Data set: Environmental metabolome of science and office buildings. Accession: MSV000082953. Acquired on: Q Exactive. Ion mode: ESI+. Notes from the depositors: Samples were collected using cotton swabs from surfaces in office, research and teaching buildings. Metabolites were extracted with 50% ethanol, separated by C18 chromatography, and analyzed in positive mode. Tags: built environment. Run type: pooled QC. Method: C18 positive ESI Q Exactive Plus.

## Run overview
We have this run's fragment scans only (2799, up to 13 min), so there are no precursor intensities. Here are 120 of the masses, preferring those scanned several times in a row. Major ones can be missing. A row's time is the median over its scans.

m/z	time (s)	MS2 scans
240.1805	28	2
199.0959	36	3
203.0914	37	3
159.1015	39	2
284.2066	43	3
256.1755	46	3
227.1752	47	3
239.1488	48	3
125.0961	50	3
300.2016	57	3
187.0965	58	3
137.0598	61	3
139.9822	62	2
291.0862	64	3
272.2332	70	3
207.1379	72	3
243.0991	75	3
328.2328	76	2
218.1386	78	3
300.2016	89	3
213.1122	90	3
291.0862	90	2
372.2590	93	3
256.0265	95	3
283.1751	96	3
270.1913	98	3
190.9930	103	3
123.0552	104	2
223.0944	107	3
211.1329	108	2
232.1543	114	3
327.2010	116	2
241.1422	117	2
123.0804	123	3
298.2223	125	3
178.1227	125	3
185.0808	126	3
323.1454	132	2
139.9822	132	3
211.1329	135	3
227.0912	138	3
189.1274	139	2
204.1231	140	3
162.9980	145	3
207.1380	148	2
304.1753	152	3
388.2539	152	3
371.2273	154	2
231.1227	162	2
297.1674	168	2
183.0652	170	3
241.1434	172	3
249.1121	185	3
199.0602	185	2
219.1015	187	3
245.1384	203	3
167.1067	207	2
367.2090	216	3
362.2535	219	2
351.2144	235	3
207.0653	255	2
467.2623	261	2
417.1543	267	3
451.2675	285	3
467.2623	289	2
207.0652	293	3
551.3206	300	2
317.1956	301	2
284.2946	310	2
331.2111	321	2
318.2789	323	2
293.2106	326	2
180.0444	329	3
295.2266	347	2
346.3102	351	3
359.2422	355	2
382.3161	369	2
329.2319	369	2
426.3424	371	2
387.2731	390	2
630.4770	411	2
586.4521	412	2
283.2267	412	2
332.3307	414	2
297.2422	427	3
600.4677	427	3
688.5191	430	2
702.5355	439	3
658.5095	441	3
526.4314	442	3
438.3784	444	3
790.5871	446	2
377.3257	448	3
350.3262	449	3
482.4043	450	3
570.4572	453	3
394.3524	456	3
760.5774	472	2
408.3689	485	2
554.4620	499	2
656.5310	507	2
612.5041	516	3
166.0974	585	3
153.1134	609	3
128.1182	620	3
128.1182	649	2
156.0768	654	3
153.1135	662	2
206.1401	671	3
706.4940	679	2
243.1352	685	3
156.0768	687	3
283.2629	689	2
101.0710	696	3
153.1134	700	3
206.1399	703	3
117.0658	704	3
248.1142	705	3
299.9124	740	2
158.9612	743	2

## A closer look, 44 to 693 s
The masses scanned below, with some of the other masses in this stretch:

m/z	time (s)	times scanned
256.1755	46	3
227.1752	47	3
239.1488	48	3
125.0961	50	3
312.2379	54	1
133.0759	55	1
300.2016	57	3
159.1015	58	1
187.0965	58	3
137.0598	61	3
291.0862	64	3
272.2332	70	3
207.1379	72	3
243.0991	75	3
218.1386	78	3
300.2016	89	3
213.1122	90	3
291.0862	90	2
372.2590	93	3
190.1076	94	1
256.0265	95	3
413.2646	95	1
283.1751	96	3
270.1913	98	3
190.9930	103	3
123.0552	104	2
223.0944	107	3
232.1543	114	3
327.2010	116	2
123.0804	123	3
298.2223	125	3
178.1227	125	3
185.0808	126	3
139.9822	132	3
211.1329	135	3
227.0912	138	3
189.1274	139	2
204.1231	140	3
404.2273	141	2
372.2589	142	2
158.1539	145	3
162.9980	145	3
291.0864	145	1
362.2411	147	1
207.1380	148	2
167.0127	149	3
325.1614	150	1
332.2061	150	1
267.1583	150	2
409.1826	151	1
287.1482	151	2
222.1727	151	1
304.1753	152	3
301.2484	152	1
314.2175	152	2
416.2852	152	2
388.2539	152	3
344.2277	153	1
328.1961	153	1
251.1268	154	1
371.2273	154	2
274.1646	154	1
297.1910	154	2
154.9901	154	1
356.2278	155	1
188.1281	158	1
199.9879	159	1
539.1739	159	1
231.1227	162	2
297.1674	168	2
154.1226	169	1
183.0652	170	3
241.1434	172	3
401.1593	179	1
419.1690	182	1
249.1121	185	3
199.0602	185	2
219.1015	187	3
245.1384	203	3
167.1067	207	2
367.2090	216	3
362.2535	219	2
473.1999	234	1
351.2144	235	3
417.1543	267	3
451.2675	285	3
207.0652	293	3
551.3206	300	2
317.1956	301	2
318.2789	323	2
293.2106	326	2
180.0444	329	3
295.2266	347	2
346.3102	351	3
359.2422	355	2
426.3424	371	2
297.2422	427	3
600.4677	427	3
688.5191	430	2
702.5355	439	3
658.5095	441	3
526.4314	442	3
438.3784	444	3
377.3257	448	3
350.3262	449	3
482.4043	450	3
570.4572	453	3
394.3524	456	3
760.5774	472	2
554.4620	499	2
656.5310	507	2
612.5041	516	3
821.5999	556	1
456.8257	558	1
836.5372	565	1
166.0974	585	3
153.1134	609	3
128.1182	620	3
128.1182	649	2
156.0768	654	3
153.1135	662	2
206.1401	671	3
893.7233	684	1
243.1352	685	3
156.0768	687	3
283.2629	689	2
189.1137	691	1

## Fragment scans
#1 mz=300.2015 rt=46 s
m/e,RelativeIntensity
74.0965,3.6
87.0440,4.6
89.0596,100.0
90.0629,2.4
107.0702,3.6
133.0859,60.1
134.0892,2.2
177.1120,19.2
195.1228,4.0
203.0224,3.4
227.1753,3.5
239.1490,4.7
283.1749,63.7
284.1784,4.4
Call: C12H26O7, seen as [M+NH4]+; assigned to Hexaethylene glycol, OCCOCCOCCOCCOCCOCCO. Estimated probability 0.93.
Assigned peaks:
  283.1749 C12H27O7+
  239.1490 C10H23O6+ from *OCCOCCOCCOCCOCCO
  133.0859 C6H13O3+ from *CCOCCOCCO
  89.0596 C4H9O2+ from *CCOCCO
  87.0440 C4H7O2+
Ranked candidates for C12H26O7 [M+NH4]+:
  Hexaethylene glycol, OCCOCCOCCOCCOCCOCCO (93%)
  not listed (7%)

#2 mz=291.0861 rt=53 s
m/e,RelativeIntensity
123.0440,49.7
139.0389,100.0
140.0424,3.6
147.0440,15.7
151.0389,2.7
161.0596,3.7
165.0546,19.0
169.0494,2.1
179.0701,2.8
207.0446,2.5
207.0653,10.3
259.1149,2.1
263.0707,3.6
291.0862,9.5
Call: Putatively epicatechin (C15H14O6, [M+H]+): Oc1cc(O)c2c(c1)OC(c1ccc(O)c(O)c1)C(O)C2 The spectrum does not separate it from 3`,4,4`,5,7-Pentahydroxyflavan (Oc1cc(O)c2c(c1)OC(c1ccc(O)c(O)c1)CC2O).
Assigned peaks:
  291.0862 precursor
  207.0653 C11H11O4+
  179.0701 C10H11O3+
  169.0494 C8H9O4+
  165.0546 C9H9O3+
  161.0596 C10H9O2+
  151.0389 C8H7O3+
  147.0440 C9H7O2+
  139.0389 C7H7O3+
  123.0440 C7H7O2+

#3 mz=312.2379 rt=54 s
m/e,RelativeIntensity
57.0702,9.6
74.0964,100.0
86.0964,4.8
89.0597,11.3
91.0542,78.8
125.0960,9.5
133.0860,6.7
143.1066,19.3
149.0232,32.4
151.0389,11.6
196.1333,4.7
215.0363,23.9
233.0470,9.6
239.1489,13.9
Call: Tentative composition C14H34NO6+. Estimated probability 0.51.
Assigned peaks:
  239.1489 C10H23O6+
  196.1333 C11H18NO2+
  143.1066 C8H15O2+
  133.0860 C6H13O3+
  125.0960 C8H13O+
  91.0542 C7H7+
  89.0597 C4H9O2+
  57.0702 C4H9+

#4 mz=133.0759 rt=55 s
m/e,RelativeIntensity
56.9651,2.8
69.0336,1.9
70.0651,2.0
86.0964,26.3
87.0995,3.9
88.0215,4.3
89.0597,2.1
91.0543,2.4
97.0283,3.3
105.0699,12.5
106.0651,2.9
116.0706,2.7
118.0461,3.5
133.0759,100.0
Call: Tentative composition C8H9N2+. The call may need more than this one scan.

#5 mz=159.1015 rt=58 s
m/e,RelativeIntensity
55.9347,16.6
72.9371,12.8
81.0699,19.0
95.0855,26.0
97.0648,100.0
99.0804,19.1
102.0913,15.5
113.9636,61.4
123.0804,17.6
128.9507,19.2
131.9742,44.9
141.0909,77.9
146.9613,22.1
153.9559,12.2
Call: Ion C8H15O3+, likely [M+H]+ of C8H14O3; structure open. Estimated probability 0.99.
Assigned peaks:
  141.0909 C8H13O2+
  123.0804 C8H11O+
  99.0804 C6H11O+
  97.0648 C6H9O+
  95.0855 C7H11+
  81.0699 C6H9+

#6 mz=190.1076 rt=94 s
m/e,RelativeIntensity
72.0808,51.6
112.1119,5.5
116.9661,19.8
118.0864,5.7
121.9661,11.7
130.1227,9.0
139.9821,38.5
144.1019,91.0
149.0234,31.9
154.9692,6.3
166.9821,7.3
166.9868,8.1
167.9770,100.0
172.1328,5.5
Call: The ion is C8H16NO4+. This scan alone may not settle the call. Some main peaks are unassigned, so the spectrum may be mixed.

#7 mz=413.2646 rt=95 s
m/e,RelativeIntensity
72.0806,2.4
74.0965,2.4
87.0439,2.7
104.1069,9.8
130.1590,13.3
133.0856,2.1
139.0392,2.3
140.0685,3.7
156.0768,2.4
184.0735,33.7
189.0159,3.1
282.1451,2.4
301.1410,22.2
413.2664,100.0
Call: Fragments with one fitting formula: 156.0768 C6H10N3O2+, 139.0392 C7H7O3+, 133.0856 C6H13O3+, 130.1590 C8H20N+, 104.1069 C5H14NO+, 87.0439 C4H7O2+, 74.0965 C4H12N+, 72.0806 C4H10N+. Commonly read as 104.1069 (choline), though other structures fit.

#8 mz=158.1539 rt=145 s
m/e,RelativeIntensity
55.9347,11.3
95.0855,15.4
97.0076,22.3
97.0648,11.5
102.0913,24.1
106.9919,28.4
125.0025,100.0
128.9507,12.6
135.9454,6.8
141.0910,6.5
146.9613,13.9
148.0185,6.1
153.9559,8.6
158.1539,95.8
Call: Tentative composition C9H20NO+. Some main peaks are unassigned, so the spectrum may be mixed.

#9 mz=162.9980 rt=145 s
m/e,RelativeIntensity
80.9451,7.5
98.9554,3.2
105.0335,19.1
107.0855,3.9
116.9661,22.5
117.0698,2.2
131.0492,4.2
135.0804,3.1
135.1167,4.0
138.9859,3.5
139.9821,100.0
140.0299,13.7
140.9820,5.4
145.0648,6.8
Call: Likely inorganic or metal-containing ion. This scan alone may not settle the call. Estimated probability 0.78.

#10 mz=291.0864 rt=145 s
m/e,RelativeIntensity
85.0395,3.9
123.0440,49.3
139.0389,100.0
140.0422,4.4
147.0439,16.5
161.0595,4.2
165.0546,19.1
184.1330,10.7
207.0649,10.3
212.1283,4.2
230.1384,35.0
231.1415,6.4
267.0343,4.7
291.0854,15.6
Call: [M+H]+ of C15H14O6, probably epicatechin, Oc1cc(O)c2c(c1)OC(c1ccc(O)c(O)c1)C(O)C2. Estimated probability 0.80.
Assigned peaks:
  291.0854 precursor
  207.0649 C11H11O4+
  165.0546 C9H9O3+
  161.0595 C10H9O2+
  147.0439 C9H7O2+
  139.0389 C7H7O3+
  123.0440 C7H7O2+
Ranked candidates for C15H14O6 [M+H]+:
  epicatechin, Oc1cc(O)c2c(c1)OC(c1ccc(O)c(O)c1)C(O)C2 (80%)
  not listed (20%)

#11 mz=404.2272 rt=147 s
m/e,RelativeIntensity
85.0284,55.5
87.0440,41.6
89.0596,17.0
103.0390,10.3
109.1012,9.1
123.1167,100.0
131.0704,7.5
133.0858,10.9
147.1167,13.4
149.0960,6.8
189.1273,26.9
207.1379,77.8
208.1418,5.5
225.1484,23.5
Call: [M+NH4]+ of C19H30O8; a weak lead is CC(=O)C=C(O)C1=C(C)CC(OC2OC(CO)C(O)C(O)C2O)CC1(C)C or something close to it. Estimated probability 0.51. Class: Prenol lipids.
Assigned peaks:
  225.1484 C13H21O3+
  207.1379 C13H19O2+
  189.1273 C13H17O+
  149.0960 C10H13O+
  147.1167 C11H15+
  133.0858 C6H13O3+
  131.0704 C6H11O3+
  123.1167 C9H15+
  109.1012 C8H13+
  103.0390 C4H7O3+
  89.0596 C4H9O2+
  87.0440 C4H7O2+
  85.0284 C4H5O2+
Ranked candidates for C19H30O8 [M+NH4]+:
  CC(=O)C=C(O)C1=C(C)CC(OC2OC(CO)C(O)C(O)C2O)CC1(C)C (30%)
  CC(=O)C=CC12OC1(C)CC(OC1OC(CO)C(O)C(O)C1O)CC2(C)C (5%)
  Citroside A, CC(=O)C=C=C1C(C)(C)CC(O)CC1(C)OC1OC(CO)C(O)C(O)C1O (4%)
  not listed (61%)

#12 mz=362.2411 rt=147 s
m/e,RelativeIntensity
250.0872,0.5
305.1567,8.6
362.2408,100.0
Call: The ion is C18H33N3NaO3+. Another ion of the same compound would help confirm this.

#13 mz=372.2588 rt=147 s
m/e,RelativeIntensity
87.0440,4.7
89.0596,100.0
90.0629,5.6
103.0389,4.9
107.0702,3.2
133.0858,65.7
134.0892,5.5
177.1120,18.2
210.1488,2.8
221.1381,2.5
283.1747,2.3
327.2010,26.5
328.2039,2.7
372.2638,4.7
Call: Ion C16H38NO8+, likely [M+NH4]+ of C16H34O8; structure open. Estimated probability 0.87.
Assigned peaks:
  327.2010 C14H31O8+
  177.1120 C8H17O4+
  133.0858 C6H13O3+
  103.0389 C4H7O3+
  89.0596 C4H9O2+
  87.0440 C4H7O2+

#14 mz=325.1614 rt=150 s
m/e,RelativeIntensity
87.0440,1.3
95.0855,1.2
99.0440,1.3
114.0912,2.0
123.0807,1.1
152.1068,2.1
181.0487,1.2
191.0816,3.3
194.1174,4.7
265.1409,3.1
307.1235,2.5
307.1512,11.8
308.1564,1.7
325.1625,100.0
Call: Ion C15H26NaO6+, likely [M+Na]+ of C15H26O6; structure open. This scan alone may not settle the call. Estimated probability 0.78.
Assigned peaks:
  325.1625 precursor
  307.1512 C15H24NaO5+
  265.1409 C13H22NaO4+
  123.0807 C8H11O+
  99.0440 C5H7O2+
  95.0855 C7H11+
  87.0440 C4H7O2+

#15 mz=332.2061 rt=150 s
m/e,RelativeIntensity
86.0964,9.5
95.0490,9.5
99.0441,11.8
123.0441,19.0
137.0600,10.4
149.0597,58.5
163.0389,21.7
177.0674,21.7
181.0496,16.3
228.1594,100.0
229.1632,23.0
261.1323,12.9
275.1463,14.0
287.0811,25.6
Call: Tentative composition C16H30NO6+. This scan alone may not settle the call. Estimated probability 0.67.
Assigned peaks:
  261.1323 C12H21O6+
  228.1594 C12H22NO3+
  181.0496 C9H9O4+
  163.0389 C9H7O3+
  149.0597 C9H9O2+
  137.0600 C8H9O2+
  123.0441 C7H7O2+
  99.0441 C5H7O2+
  95.0490 C6H7O+

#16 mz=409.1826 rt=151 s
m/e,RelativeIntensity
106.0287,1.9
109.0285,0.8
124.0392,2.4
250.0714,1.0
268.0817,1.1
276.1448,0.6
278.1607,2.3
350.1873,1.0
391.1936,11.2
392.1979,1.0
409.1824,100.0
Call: Tentative composition C16H34KO9+. Another ion of the same compound would help confirm this.

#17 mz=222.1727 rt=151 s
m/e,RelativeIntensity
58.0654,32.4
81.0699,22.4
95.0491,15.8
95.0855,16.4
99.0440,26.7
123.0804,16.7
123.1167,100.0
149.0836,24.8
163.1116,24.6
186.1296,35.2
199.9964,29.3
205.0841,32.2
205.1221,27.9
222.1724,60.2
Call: Fragments with one fitting formula: 163.1116 C11H15O+, 58.0654 C3H8N+.

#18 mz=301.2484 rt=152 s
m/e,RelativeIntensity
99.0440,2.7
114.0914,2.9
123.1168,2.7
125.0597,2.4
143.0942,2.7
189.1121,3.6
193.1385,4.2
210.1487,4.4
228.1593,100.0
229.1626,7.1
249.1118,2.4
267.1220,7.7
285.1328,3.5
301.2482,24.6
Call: Formula candidates: C16H33N2O3+ 0.14.

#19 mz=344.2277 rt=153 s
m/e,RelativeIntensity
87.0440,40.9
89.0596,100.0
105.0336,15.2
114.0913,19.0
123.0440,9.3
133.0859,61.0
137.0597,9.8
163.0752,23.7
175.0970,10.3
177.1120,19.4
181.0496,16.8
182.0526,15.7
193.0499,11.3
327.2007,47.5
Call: [M+NH4]+ of C14H30O8, probably heptaethylene glycol, OCCOCCOCCOCCOCCOCCOCCO. Estimated probability 0.84.
Assigned peaks:
  327.2007 C14H31O8+
  177.1120 C8H17O4+ from *CCOCCOCCOCCO
  175.0970 C8H15O4+
  163.0752 C10H11O2+
  137.0597 C8H9O2+
  133.0859 C6H13O3+ from *CCOCCOCCO
  123.0440 C7H7O2+
  105.0336 C7H5O+
  89.0596 C4H9O2+ from *CCOCCO
  87.0440 C4H7O2+
Ranked candidates for C14H30O8 [M+NH4]+:
  heptaethylene glycol, OCCOCCOCCOCCOCCOCCOCCO (84%)
  not listed (16%)

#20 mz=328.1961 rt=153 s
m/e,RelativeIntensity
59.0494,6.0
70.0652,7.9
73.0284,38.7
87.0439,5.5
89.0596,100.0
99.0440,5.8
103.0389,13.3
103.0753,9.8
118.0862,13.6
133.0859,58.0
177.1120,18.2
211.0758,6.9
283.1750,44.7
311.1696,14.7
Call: [M+NH4]+ of C13H26O8, probably O=COCCOCCOCCOCCOCCOCCO. Estimated probability 0.72.
Assigned peaks:
  311.1696 C13H27O8+
  283.1750 C12H27O7+
  177.1120 C8H17O4+ from *CCOCCOCCOCCO
  133.0859 C6H13O3+ from *CCOCCOCCO
  103.0753 C5H11O2+
  103.0389 C4H7O3+
  99.0440 C5H7O2+
  89.0596 C4H9O2+ from *CCOCCO
  87.0439 C4H7O2+
  73.0284 C3H5O2+
  59.0494 C3H7O+
Ranked candidates for C13H26O8 [M+NH4]+:
  O=COCCOCCOCCOCCOCCOCCO (72%)
  not listed (28%)

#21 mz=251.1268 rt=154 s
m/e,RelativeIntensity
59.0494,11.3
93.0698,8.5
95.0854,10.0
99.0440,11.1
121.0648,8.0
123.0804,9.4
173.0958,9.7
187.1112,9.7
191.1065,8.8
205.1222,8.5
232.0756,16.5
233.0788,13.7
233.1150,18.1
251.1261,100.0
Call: Precursor loses H2O to 233.1150, CH2O2 to 205.1222, C2H4O2 to 191.1065, CH2O2 + H2O to 187.1112. Fragments with one fitting formula: 123.0804 C8H11O+, 121.0648 C8H9O+, 99.0440 C5H7O2+, 95.0854 C7H11+, 93.0698 C7H9+, 59.0494 C3H7O+.

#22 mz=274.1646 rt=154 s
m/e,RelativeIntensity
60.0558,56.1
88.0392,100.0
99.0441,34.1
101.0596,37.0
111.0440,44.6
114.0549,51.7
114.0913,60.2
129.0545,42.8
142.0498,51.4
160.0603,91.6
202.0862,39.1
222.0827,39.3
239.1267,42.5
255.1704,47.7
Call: Tentative composition C13H24NO5+. Estimated probability 0.76.
Assigned peaks:
  239.1267 C13H19O4+
  160.0603 C6H10NO4+
  129.0545 C6H9O3+
  111.0440 C6H7O2+
  101.0596 C5H9O2+
  99.0441 C5H7O2+

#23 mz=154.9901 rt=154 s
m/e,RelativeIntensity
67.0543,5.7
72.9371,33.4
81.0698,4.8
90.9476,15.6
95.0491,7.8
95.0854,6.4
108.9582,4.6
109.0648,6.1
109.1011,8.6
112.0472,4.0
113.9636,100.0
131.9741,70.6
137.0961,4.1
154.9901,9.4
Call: Likely inorganic or metal-containing ion. Estimated probability 0.80.

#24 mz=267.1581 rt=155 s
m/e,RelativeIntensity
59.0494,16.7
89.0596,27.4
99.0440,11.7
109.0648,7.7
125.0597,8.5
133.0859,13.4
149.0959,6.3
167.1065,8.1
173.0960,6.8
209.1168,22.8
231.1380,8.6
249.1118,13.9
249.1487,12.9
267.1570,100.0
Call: Precursor loses H2O to 249.1487, 2 H2O to 231.1380. Formula candidates: C15H23O4+ 0.85. Assuming C15H23O4+: peaks explained: 249.1487 C15H21O3+, 231.1380 C15H19O2+, 209.1168 C12H17O3+, 173.0960 C12H13O+, 167.1065 C10H15O2+, 149.0959 C10H13O+, 125.0597 C7H9O2+, 109.0648 C7H9O+, 99.0440 C5H7O2+, 59.0494 C3H7O+.

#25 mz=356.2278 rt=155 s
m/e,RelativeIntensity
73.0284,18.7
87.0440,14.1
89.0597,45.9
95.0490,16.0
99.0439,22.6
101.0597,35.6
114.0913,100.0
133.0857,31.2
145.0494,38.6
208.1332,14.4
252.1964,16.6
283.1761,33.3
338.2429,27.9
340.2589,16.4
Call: Tentative composition C15H34NO8+. This scan alone may not settle the call. Estimated probability 0.89.
Assigned peaks:
  208.1332 C12H18NO2+
  145.0494 C6H9O4+
  133.0857 C6H13O3+
  101.0597 C5H9O2+
  99.0439 C5H7O2+
  95.0490 C6H7O+
  89.0597 C4H9O2+
  87.0440 C4H7O2+
  73.0284 C3H5O2+

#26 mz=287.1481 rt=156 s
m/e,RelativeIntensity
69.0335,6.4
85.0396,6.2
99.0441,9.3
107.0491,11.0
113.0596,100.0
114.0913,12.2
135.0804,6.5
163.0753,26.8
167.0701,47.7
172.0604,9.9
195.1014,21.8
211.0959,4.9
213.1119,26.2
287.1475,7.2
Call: Ion C14H23O6+, likely [M+H]+ of C14H22O6; structure open. This scan alone may not settle the call. Estimated probability 0.72.
Assigned peaks:
  287.1475 precursor
  213.1119 C11H17O4+
  211.0959 C11H15O4+
  195.1014 C11H15O3+
  167.0701 C9H11O3+
  135.0804 C9H11O+
  113.0596 C6H9O2+
  107.0491 C7H7O+
  99.0441 C5H7O2+
  69.0335 C4H5O+
Ranked candidates for C14H22O6 [M+H]+:
  C=C(C)C(=O)OCCOCCOCCOC(=O)C(=C)C (47%)
  not listed (53%)

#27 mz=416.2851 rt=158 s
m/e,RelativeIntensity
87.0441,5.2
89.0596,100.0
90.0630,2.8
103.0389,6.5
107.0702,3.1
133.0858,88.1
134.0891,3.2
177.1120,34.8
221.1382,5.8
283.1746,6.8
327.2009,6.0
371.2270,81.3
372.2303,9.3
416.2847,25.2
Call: Ion C18H42NO9+, likely [M+NH4]+ of C18H38O9; structure open. Estimated probability 0.84. Class: Organooxygen compounds.
Assigned peaks:
  416.2847 precursor
  371.2270 C16H35O9+
  327.2009 C14H31O8+
  283.1746 C12H27O7+
  221.1382 C10H21O5+
  177.1120 C8H17O4+
  133.0858 C6H13O3+
  103.0389 C4H7O3+
  89.0596 C4H9O2+
  87.0441 C4H7O2+
Ranked candidates for C18H38O9 [M+NH4]+:
  3,6,9,12,15,18,21,24-octaoxahexacosan-1-ol, CCOCCOCCOCCOCCOCCOCCOCCOCCO (41%)
  not listed (59%)

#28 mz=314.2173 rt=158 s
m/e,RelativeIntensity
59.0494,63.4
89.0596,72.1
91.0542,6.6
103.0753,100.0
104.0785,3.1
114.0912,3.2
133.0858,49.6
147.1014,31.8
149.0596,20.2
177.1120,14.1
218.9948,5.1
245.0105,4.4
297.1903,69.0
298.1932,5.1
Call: [M+NH4]+ of C13H28O7, probably hexaethylene glycol monomethyl ether, COCCOCCOCCOCCOCCOCCO. Estimated probability 0.78.
Assigned peaks:
  297.1903 C13H29O7+
  149.0596 C9H9O2+
  147.1014 C7H15O3+ from *CCOCCOCCOC
  133.0858 C6H13O3+
  103.0753 C5H11O2+ from *CCOCCOC
  91.0542 C7H7+
  89.0596 C4H9O2+
  59.0494 C3H7O+
Ranked candidates for C13H28O7 [M+NH4]+:
  hexaethylene glycol monomethyl ether, COCCOCCOCCOCCOCCOCCO (78%)
  not listed (22%)

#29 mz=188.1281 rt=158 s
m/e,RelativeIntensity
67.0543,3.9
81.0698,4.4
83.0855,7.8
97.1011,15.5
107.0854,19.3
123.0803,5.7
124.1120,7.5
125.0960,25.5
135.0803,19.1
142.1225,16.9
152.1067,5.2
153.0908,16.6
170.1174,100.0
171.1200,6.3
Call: Tentatively 9-amino-9-oxononanoic acid, NC(=O)CCCCCCCC(=O)O (C9H17NO3, [M+H]+). Estimated probability 0.51.
Assigned peaks:
  170.1174 C9H16NO2+
  153.0908 C9H13O2+
  152.1067 C9H14NO+
  142.1225 C8H16NO+
  135.0803 C9H11O+
  125.0960 C8H13O+
  124.1120 C8H14N+
  123.0803 C8H11O+
  107.0854 C8H11+
  97.1011 C7H13+
  83.0855 C6H11+
  81.0698 C6H9+
Ranked candidates for C9H17NO3 [M+H]+:
  9-amino-9-oxononanoic acid, NC(=O)CCCCCCCC(=O)O (51%)
  8-amino-7-oxononanoic acid, CC(N)C(=O)CCCCCC(=O)O (7%)
  8-amino-2-methyl-8-oxooctanoic acid, CC(CCCCCC(N)=O)C(=O)O (5%)
  not listed (37%)

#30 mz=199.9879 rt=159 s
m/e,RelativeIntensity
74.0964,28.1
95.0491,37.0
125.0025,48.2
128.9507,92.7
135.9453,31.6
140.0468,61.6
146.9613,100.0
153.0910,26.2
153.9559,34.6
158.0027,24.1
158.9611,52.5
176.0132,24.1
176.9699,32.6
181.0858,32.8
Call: Reads as iron adduct ion (FeC5H8N2O3+). Estimated probability 0.94.

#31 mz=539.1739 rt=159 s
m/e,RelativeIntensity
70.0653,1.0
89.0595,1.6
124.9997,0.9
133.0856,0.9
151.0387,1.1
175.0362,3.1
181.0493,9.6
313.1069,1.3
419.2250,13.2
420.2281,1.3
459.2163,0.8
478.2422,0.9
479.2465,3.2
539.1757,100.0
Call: Fragments with one fitting formula: 133.0856 C6H13O3+, 89.0595 C4H9O2+, 70.0653 C4H8N+.

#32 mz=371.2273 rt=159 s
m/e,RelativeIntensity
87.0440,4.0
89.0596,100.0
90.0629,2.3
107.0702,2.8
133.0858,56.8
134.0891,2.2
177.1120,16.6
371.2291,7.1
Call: C16H34O9, seen as [M+H]+; assigned to Octaethylene glycol, OCCOCCOCCOCCOCCOCCOCCOCCO. Estimated probability 0.92.
Assigned peaks:
  371.2291 precursor
  177.1120 C8H17O4+ from *CCOCCOCCOCCO
  133.0858 C6H13O3+ from *CCOCCOCCO
  89.0596 C4H9O2+ from *CCOCCO
Ranked candidates for C16H34O9 [M+H]+:
  Octaethylene glycol, OCCOCCOCCOCCOCCOCCOCCOCCO (92%)
  not listed (8%)

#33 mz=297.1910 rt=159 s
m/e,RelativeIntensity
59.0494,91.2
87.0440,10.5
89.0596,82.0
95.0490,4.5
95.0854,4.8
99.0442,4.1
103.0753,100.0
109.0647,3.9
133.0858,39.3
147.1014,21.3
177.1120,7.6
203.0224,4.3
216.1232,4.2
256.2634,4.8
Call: Comes out with scan 28, and the two masses fit one molecule, C13H28O7, as [M+NH4]+ there and [M+H]+ here. Tentatively hexaethylene glycol monomethyl ether, COCCOCCOCCOCCOCCOCCO (C13H28O7, [M+H]+). Estimated probability 0.70.
Assigned peaks:
  177.1120 C8H17O4+
  147.1014 C7H15O3+
  133.0858 C6H13O3+
  103.0753 C5H11O2+
  99.0442 C5H7O2+
  95.0854 C7H11+
  95.0490 C6H7O+
  89.0596 C4H9O2+
  87.0440 C4H7O2+
  59.0494 C3H7O+
Ranked candidates for C13H28O7 [M+H]+:
  hexaethylene glycol monomethyl ether, COCCOCCOCCOCCOCCOCCO (70%)
  not listed (30%)

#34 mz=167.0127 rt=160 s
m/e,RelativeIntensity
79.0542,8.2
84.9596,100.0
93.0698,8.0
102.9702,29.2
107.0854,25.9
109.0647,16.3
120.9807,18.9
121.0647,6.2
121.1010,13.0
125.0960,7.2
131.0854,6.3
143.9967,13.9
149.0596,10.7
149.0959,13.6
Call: Reads as calcium adduct ion (CaC5H7N2O2+). Estimated probability 0.54.

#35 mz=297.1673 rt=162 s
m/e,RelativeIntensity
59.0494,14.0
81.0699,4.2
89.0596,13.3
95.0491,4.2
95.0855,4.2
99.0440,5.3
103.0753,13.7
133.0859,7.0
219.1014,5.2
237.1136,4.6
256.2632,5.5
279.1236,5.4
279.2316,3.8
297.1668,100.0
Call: Ion C14H26NaO5+, likely [M+Na]+ of C14H26O5; structure open. This scan alone may not settle the call. Estimated probability 0.76.
Assigned peaks:
  297.1668 precursor
  133.0859 C6H13O3+
  103.0753 C5H11O2+
  99.0440 C5H7O2+
  95.0855 C7H11+
  95.0491 C6H7O+
  89.0596 C4H9O2+
  81.0699 C6H9+
  59.0494 C3H7O+

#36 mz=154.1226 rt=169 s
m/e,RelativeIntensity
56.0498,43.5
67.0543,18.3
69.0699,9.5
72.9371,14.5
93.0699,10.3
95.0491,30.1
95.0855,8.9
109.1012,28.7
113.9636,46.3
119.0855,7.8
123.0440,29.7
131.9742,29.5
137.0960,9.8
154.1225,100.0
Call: The ion is C9H16NO+. Estimated probability 1.00.
Assigned peaks:
  154.1225 precursor
  137.0960 C9H13O+
  119.0855 C9H11+
  109.1012 C8H13+
  95.0855 C7H11+
  95.0491 C6H7O+
  93.0699 C7H9+
  69.0699 C5H9+
  67.0543 C5H7+
  56.0498 C3H6N+

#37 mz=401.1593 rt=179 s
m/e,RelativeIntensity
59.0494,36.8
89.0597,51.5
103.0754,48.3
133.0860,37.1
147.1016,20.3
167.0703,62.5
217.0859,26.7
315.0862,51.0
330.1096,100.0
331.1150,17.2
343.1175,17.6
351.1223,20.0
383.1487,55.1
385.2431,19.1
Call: Reads as calcium adduct ion (CaC16H29N2O7+). Estimated probability 0.58.

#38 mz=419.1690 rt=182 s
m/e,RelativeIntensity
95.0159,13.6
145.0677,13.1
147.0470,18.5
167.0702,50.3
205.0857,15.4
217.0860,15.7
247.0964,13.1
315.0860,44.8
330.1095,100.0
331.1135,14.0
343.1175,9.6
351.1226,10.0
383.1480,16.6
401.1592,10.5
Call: Likely syringaresinol, COc1cc(C2OCC3C(c4cc(OC)c(O)c(OC)c4)OCC23)cc(OC)c1O or a close isomer (C22H26O8, [M+H]+). Estimated probability 0.78.
Assigned peaks:
  401.1592 C22H25O7+
  383.1480 C22H23O6+
  351.1226 C21H19O5+
  343.1175 C19H19O6+
  330.1095 C18H18O6+•
  315.0860 C17H15O6+
  247.0964 C14H15O4+
  217.0860 C13H13O3+
  205.0857 C12H13O3+
  167.0702 C9H11O3+
Ranked candidates for C22H26O8 [M+H]+:
  syringaresinol, COc1cc(C2OCC3C(c4cc(OC)c(O)c(OC)c4)OCC23)cc(OC)c1O (42%)
  not listed (58%)

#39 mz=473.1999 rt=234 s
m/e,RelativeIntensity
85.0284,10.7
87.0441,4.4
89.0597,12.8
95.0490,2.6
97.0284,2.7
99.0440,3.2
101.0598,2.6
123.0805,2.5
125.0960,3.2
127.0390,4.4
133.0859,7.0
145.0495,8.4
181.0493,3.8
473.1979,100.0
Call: Fragments with one fitting formula: 145.0495 C6H9O4+, 133.0859 C6H13O3+, 127.0390 C6H7O3+, 125.0960 C8H13O+, 123.0805 C8H11O+, 101.0598 C5H9O2+, 99.0440 C5H7O2+, 97.0284 C5H5O2+, 95.0490 C6H7O+, 89.0597 C4H9O2+, 87.0441 C4H7O2+, 85.0284 C4H5O2+. Commonly read as 133.0859 (polyethylene glycol unit), 89.0597 (polyethylene glycol unit), though other structures fit.

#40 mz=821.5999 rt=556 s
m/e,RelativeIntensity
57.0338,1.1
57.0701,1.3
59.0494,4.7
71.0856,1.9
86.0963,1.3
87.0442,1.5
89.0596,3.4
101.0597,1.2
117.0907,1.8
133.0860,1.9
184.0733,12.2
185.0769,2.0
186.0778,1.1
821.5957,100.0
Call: Fragments with one fitting formula: 133.0860 C6H13O3+, 117.0907 C6H13O2+, 101.0597 C5H9O2+, 89.0596 C4H9O2+, 87.0442 C4H7O2+, 86.0963 C5H12N+, 71.0856 C5H11+, 59.0494 C3H7O+, 57.0701 C4H9+, 57.0338 C3H5O+. Commonly read as 133.0860 (polyethylene glycol unit), 89.0596 (polyethylene glycol unit), though other structures fit.

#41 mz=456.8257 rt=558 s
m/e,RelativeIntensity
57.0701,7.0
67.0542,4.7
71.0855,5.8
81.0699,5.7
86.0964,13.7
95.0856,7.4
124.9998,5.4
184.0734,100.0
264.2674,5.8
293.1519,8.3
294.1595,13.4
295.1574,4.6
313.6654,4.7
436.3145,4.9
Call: Fragments with one fitting formula: 95.0856 C7H11+, 86.0964 C5H12N+, 81.0699 C6H9+, 71.0855 C5H11+, 57.0701 C4H9+.

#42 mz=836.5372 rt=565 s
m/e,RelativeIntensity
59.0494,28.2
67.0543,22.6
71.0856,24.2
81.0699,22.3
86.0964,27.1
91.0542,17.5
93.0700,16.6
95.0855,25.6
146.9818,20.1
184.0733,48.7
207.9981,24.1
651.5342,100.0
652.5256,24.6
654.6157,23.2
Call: Fragments with one fitting formula: 95.0855 C7H11+, 93.0700 C7H9+, 91.0542 C7H7+, 86.0964 C5H12N+, 81.0699 C6H9+, 71.0856 C5H11+, 67.0543 C5H7+, 59.0494 C3H7O+. Commonly read as 91.0542 (benzyl or tropylium), though other structures fit.

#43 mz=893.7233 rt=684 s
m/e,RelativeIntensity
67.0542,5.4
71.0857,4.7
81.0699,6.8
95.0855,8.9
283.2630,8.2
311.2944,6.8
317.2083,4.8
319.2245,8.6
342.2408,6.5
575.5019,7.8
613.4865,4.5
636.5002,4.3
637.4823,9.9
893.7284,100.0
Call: Fragments with one fitting formula: 95.0855 C7H11+, 81.0699 C6H9+, 71.0857 C5H11+, 67.0542 C5H7+.

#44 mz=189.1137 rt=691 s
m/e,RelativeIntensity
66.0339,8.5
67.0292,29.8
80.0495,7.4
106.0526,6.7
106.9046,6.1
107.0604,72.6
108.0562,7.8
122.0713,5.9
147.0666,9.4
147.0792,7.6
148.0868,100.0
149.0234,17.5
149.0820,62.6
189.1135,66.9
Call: Tentative composition C10H13N4+. Estimated probability 0.69.
Assigned peaks:
  189.1135 precursor
  149.0820 C7H9N4+
  148.0868 C8H10N3+
  147.0666 C7H7N4+
  122.0713 C6H8N3+
  108.0562 C5H6N3+
  107.0604 C6H7N2+
  80.0495 C5H6N+
  67.0292 C3H3N2+
  66.0339 C4H4N+

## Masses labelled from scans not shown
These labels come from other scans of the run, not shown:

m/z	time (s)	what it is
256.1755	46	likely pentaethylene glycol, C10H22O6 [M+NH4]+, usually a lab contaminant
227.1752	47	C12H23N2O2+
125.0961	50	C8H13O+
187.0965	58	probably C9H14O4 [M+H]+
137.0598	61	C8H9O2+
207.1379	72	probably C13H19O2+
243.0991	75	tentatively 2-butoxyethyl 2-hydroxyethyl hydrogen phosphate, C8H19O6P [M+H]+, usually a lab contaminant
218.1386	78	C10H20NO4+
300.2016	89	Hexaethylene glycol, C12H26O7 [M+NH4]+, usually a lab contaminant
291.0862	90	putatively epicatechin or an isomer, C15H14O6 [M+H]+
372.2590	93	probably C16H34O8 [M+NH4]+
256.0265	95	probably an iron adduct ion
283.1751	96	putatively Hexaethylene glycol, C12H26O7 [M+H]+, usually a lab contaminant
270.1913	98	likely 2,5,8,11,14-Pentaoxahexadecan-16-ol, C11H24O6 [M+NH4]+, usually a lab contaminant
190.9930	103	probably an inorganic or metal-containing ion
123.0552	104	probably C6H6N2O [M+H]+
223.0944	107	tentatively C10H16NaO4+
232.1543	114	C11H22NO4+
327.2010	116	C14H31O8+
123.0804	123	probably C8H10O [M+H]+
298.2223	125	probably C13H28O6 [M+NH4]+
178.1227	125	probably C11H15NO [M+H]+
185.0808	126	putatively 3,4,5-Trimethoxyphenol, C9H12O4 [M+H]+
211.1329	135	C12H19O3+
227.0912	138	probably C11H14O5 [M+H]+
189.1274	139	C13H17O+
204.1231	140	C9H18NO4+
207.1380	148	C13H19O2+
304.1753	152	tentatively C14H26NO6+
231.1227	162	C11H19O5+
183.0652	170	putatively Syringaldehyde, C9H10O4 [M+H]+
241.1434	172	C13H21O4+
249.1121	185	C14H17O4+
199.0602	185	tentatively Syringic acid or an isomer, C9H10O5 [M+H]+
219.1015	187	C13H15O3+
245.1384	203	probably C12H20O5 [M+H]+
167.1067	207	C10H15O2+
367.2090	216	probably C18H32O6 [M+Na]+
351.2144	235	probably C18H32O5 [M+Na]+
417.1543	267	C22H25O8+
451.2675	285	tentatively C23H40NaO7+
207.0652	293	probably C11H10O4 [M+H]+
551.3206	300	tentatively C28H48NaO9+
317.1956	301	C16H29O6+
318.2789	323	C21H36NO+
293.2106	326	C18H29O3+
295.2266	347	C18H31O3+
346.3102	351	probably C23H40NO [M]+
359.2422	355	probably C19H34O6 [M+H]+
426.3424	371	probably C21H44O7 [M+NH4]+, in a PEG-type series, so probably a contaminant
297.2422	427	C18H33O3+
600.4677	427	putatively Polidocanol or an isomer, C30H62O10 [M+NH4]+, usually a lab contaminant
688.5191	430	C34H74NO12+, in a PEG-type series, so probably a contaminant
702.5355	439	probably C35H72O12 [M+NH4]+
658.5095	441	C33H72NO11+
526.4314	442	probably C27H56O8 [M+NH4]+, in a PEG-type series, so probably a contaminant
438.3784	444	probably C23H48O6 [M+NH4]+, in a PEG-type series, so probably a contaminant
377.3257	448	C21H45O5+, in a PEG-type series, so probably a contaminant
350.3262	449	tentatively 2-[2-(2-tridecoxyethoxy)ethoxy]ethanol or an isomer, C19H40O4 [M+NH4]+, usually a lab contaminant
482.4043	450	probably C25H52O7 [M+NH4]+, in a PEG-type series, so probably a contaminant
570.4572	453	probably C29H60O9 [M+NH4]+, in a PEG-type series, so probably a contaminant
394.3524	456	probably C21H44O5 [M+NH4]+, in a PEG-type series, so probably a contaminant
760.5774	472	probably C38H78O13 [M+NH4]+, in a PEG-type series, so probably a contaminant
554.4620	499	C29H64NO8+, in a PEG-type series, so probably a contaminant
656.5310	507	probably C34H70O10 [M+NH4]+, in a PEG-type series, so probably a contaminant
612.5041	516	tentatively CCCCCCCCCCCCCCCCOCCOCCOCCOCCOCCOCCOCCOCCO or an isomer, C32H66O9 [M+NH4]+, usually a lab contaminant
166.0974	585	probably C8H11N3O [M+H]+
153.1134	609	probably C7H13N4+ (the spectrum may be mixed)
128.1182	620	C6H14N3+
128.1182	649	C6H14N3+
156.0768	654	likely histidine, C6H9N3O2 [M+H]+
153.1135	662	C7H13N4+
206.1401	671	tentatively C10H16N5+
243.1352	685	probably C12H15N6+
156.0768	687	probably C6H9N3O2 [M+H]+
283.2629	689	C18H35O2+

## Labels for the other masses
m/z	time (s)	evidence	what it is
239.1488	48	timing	probably [M+H]+ of the molecule that gives 256.1755 (likely pentaethylene glycol), usually a lab contaminant
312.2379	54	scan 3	tentatively C14H34NO6+
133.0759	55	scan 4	tentatively C8H9N2+
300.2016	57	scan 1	Hexaethylene glycol, C12H26O7 [M+NH4]+, usually a lab contaminant
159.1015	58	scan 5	probably C8H14O3 [M+H]+
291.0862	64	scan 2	putatively epicatechin or an isomer, C15H14O6 [M+H]+
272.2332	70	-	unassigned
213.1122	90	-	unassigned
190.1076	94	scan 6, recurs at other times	probably C8H16NO4+ (the spectrum may be mixed) (perhaps background, or a peak's tail)
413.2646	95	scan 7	unassigned
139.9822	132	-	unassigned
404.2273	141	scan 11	tentatively CC(=O)C=C(O)C1=C(C)CC(OC2OC(CO)C(O)C(O)C2O)CC1(C)C or an isomer, C19H30O8 [M+NH4]+
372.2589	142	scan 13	probably C16H34O8 [M+NH4]+, in a PEG-type series, so probably a contaminant
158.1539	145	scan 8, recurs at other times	tentatively C9H20NO+ (the spectrum may be mixed) (perhaps background, or a peak's tail)
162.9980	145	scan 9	probably an inorganic or metal-containing ion
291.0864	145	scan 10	likely epicatechin, C15H14O6 [M+H]+
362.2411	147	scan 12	probably C18H33N3NaO3+
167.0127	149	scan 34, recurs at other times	probably a calcium adduct ion (perhaps background, or a peak's tail)
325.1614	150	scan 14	probably C15H26O6 [M+Na]+
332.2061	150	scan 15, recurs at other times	tentatively C16H30NO6+ (perhaps background, or a peak's tail)
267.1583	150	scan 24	unassigned
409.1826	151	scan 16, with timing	probably [M+K]+ of the molecule that gives 371.2273 (Octaethylene glycol), usually a lab contaminant
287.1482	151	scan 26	probably C14H22O6 [M+H]+
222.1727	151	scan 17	unassigned
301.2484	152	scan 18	unassigned
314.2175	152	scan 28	likely hexaethylene glycol monomethyl ether, C13H28O7 [M+NH4]+, usually a lab contaminant
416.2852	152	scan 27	probably C18H38O9 [M+NH4]+, in a PEG-type series, so probably a contaminant
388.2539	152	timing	probably [M+NH4]+ of the molecule that gives 371.2273 (Octaethylene glycol), usually a lab contaminant
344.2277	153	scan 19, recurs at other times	likely heptaethylene glycol, C14H30O8 [M+NH4]+, usually a lab contaminant (perhaps background, or a peak's tail)
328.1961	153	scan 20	likely O=COCCOCCOCCOCCOCCOCCO, C13H26O8 [M+NH4]+, usually a lab contaminant
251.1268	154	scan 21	unassigned
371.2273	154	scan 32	Octaethylene glycol, C16H34O9 [M+H]+, usually a lab contaminant
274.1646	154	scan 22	tentatively C13H24NO5+
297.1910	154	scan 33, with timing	probably [M+H]+ of the molecule that gives 314.2175 (likely hexaethylene glycol monomethyl ether), usually a lab contaminant
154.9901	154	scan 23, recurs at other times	probably an inorganic or metal-containing ion (perhaps background, or a peak's tail)
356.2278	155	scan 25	tentatively C15H34NO8+
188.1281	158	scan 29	tentatively 9-amino-9-oxononanoic acid, C9H17NO3 [M+H]+
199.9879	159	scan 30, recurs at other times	probably an iron adduct ion (perhaps background, or a peak's tail)
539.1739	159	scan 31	unassigned
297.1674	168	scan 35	probably C14H26O5 [M+Na]+
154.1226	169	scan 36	C9H16NO+
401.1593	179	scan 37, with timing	probably [M+H-H2O]+ of the molecule that gives 419.1690 (likely syringaresinol or an isomer)
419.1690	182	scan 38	likely syringaresinol or an isomer, C22H26O8 [M+H]+
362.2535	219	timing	probably [M+NH4]+ of the molecule that gives 367.2090 (C18H32O6)
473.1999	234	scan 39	unassigned
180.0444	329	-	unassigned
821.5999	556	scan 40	unassigned
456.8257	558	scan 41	unassigned
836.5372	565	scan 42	unassigned
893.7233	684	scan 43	unassigned
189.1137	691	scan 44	tentatively C10H13N4+

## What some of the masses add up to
- At 46 s, 2 masses probably come from one molecule, likely pentaethylene glycol (C10H22O6), usually a lab contaminant: 256.1755 [M+NH4]+ and 239.1488 [M+H]+.
- At 152 s, 2 masses probably come from one molecule, likely hexaethylene glycol monomethyl ether (C13H28O7), usually a lab contaminant: 314.2175 [M+NH4]+ and 297.1910 [M+H]+.
- At 154 s, 3 masses probably come from one molecule, Octaethylene glycol (C16H34O9), usually a lab contaminant: 371.2273 [M+H]+, 388.2539 [M+NH4]+ and 409.1826 [M+K]+.
- At 182 s, 2 masses probably come from one molecule, likely syringaresinol or an isomer (C22H26O8): 419.1690 [M+H]+ and 401.1593 [M+H-H2O]+.
- At 216 s, 2 masses probably come from one molecule, C18H32O6: 367.2090 [M+Na]+ and 362.2535 [M+NH4]+.